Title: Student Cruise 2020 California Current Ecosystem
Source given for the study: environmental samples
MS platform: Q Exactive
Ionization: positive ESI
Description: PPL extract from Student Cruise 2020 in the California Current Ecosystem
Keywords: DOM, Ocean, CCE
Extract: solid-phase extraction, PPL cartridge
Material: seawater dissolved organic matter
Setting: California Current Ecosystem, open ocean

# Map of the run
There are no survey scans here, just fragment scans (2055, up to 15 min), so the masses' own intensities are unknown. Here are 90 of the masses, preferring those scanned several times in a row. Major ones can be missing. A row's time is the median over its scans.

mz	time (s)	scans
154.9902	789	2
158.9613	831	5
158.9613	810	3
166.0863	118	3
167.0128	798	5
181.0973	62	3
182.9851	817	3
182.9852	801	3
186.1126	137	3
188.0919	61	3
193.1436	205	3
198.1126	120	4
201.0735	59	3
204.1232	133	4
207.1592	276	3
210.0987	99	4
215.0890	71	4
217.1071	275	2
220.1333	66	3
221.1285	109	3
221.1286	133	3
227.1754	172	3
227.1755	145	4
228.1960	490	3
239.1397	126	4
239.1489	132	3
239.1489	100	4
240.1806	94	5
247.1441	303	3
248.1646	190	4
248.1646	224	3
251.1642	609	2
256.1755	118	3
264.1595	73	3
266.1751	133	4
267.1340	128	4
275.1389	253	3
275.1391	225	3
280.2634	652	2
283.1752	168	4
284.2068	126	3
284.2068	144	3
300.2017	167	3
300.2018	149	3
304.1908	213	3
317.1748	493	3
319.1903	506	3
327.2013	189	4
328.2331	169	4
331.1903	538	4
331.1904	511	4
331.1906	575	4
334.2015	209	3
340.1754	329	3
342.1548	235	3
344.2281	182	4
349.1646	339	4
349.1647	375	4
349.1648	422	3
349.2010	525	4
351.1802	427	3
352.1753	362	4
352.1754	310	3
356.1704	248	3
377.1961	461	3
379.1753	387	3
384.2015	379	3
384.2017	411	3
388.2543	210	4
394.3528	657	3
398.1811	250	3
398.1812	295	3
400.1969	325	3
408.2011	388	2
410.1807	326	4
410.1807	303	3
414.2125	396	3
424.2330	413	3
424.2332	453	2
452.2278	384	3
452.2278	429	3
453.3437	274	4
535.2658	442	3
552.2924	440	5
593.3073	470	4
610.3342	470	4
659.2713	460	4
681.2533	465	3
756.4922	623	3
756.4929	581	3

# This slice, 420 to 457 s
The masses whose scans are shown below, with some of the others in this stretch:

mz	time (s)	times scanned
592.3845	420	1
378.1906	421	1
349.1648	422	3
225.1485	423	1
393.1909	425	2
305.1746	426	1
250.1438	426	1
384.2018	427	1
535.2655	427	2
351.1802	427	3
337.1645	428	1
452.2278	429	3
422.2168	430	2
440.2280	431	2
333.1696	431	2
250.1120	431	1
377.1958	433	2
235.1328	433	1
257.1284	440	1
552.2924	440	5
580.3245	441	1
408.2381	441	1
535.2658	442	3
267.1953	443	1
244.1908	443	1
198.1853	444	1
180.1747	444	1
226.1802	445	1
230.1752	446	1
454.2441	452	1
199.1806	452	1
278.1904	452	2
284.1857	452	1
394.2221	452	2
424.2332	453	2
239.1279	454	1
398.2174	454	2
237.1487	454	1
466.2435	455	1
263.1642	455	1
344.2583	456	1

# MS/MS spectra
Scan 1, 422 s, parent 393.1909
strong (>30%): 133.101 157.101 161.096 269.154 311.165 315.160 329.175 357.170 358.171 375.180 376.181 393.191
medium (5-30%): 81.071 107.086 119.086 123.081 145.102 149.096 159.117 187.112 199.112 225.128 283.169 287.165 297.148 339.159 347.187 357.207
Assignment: The ion is C21H29O7+. Estimated probability 0.99. Class: Prenol lipids.

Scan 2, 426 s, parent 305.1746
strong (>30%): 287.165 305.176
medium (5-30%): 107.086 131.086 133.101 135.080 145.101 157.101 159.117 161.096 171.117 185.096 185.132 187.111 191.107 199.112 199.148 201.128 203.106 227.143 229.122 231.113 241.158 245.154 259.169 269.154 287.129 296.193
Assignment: The ion is C18H25O4+. Estimated probability 1.00.

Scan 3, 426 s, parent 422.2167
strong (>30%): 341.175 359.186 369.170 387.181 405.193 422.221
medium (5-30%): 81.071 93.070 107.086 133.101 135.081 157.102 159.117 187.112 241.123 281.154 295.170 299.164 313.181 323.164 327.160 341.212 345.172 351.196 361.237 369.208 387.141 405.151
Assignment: Ion C22H32NO7+, likely [M+NH4]+ of C22H28O7; structure open. Estimated probability 0.94.

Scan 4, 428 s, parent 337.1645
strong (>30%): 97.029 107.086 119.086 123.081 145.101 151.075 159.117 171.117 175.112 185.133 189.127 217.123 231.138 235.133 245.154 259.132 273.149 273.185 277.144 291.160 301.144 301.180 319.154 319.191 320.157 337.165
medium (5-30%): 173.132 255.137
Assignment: The ion is C18H25O6+. Estimated probability 1.00.

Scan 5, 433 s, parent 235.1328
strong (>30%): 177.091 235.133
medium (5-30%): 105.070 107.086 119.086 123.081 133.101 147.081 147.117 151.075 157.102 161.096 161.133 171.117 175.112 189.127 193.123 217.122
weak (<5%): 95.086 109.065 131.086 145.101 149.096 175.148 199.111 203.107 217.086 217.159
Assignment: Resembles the [M+H-2H2O]+ spectrum of Dihydroartemisinin (CC1CCC2C(C)C(O)OC3OC4(C)CCC1C32OO4, m/z 249.1485); the precursor differs by -CH2. That gives C14H19O3+. The link is tentative.

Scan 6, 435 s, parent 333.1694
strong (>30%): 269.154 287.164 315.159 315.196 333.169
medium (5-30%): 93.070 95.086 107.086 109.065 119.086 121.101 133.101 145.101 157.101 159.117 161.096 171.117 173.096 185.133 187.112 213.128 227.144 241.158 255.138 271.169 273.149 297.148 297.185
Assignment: The ion is C19H25O5+. Estimated probability 1.00.

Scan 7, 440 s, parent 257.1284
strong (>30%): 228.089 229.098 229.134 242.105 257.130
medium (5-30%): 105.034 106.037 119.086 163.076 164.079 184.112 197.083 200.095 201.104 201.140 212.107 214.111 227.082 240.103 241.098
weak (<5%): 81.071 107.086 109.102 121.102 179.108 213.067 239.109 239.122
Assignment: The ion is C15H17N2O2+. Estimated probability 1.00.

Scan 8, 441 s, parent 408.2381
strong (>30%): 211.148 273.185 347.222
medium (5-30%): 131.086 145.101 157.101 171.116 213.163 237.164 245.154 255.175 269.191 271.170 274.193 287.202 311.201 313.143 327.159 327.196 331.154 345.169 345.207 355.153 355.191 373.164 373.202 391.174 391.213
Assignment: Ion C22H34NO6+, likely [M+NH4]+ of C22H30O6; structure open. Estimated probability 0.99.

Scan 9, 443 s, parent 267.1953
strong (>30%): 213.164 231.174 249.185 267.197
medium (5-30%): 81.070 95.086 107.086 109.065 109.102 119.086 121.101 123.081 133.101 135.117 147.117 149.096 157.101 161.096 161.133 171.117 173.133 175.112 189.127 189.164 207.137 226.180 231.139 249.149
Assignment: Ion C16H27O3+, likely [M+H]+ of C16H26O3; structure open. Estimated probability 0.94.

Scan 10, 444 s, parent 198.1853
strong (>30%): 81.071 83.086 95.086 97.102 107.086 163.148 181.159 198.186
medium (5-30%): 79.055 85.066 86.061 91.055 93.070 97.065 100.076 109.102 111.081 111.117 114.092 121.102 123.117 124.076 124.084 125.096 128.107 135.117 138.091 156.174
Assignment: Level 3: related to the [M+H-H2O]+ ion of 3-hydroxylauric acid, CCCCCCCCCC(O)CC(=O)O, with +HN -O (-0.9840 Da). That gives C12H24NO+. Likely change: O replaced by NH (such as acid to amide). The formula is firmer than the structure.

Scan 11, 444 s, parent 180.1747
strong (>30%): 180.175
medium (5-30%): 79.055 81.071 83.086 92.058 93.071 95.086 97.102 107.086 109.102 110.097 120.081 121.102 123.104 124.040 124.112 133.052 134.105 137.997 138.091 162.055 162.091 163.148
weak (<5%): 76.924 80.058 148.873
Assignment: The ion is C12H22N+. Possibly formed in the source. Estimated probability 1.00.

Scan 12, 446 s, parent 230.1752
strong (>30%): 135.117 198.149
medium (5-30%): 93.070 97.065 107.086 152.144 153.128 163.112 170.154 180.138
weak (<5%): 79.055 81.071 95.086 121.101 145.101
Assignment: Ion C12H24NO3+, likely [M+H]+ of C12H23NO3; structure open. Estimated probability 1.00. Class: Fatty Acyls.

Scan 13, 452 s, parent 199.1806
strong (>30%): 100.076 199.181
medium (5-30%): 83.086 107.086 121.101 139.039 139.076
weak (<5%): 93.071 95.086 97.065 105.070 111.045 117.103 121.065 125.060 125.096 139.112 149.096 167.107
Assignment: Ion C11H23N2O+, likely [M+H]+ of C11H22N2O; structure open. Estimated probability 0.96.

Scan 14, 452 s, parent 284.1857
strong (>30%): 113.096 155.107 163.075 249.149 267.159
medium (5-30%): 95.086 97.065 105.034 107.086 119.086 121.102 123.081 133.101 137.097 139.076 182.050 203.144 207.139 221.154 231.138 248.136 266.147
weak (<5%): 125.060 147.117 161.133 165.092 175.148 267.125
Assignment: The ion is C15H26NO4+. Estimated probability 1.00.

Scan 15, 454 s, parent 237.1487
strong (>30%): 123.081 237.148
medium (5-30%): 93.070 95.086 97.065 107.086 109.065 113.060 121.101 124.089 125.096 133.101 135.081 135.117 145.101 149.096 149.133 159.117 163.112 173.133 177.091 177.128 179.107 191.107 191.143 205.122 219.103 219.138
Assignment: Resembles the [M+H-H2O]+ spectrum of Walleminone (C=C1CC(O)C(O)C(C)C(=O)CC2C1CC2(C)C, m/z 235.1693); the precursor differs by +O -CH2. That gives C14H21O3+. The scaffold is a hypothesis.

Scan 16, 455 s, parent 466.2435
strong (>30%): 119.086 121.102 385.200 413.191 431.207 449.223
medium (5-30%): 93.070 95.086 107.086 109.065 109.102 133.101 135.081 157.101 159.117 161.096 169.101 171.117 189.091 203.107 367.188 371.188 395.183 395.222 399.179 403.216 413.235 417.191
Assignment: Ion C24H36NO8+, likely [M+NH4]+ of C24H32O8; structure open. Estimated probability 0.95.

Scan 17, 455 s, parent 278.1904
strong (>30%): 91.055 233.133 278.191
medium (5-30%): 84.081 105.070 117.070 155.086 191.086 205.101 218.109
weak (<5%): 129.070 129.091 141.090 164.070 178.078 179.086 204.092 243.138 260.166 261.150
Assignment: The ion is C20H24N+. Estimated probability 1.00. Class: Dibenzocycloheptenes.

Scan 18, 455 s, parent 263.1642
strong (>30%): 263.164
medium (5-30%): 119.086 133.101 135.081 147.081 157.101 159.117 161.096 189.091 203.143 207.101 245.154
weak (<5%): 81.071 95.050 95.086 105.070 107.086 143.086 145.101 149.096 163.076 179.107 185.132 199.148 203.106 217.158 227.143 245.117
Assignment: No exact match. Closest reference: Terrecyclic Acid, C=C1C(=O)CC2C3CCC(C(=O)O)C12CC3(C)C ([M+H]+ 249.1485), shifted by +14.0157 (+CH2). Formula C16H22O3, [M+H]+. The scaffold is a hypothesis.

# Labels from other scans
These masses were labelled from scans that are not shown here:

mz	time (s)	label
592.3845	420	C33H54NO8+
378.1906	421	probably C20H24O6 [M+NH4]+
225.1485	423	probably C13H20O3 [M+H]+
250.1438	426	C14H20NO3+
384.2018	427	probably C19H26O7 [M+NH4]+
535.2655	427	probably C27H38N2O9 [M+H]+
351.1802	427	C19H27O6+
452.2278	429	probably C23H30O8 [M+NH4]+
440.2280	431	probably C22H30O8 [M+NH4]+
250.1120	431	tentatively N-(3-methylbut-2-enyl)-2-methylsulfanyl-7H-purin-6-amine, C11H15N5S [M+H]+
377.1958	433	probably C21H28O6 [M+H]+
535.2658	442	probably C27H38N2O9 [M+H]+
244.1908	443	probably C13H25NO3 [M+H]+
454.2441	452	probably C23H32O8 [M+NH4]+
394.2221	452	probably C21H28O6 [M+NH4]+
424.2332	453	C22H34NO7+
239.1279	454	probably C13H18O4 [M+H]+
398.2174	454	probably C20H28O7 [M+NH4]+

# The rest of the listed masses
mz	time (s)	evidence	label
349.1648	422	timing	probably [M+H-H2O]+ of the molecule that gives 384.2018 (C19H26O7)
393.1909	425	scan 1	C21H29O7+
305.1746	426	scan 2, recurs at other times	C18H25O4+ (perhaps background, or a peak's tail)
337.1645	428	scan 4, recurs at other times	C18H25O6+ (perhaps background, or a peak's tail)
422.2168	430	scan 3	probably C22H28O7 [M+NH4]+
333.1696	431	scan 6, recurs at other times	C19H25O5+ (perhaps background, or a peak's tail)
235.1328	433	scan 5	C14H19O3+
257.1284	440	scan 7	C15H17N2O2+
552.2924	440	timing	probably [M+NH4]+ of the molecule that gives 535.2658 (C27H38N2O9)
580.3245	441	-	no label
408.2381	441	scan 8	probably C22H30O6 [M+NH4]+
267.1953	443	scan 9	probably C16H26O3 [M+H]+
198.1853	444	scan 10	C12H24NO+
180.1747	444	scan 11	C12H22N+
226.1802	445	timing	probably [M+H-H2O]+ of the molecule that gives 244.1908 (C13H25NO3)
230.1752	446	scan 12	probably C12H23NO3 [M+H]+
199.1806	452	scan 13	probably C11H22N2O [M+H]+
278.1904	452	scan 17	C20H24N+
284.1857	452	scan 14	C15H26NO4+
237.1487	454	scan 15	C14H21O3+
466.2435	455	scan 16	probably C24H32O8 [M+NH4]+
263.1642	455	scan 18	probably C16H22O3 [M+H]+
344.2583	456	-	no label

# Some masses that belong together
- At 427 s, 2 masses probably come from one molecule, C19H26O7: 384.2018 [M+NH4]+ and 349.1648 [M+H-H2O]+.
- At 442 s, 2 masses probably come from one molecule, C27H38N2O9: 535.2658 [M+H]+ and 552.2924 [M+NH4]+.
- At 443 s, 2 masses probably come from one molecule, C13H25NO3: 244.1908 [M+H]+ and 226.1802 [M+H-H2O]+.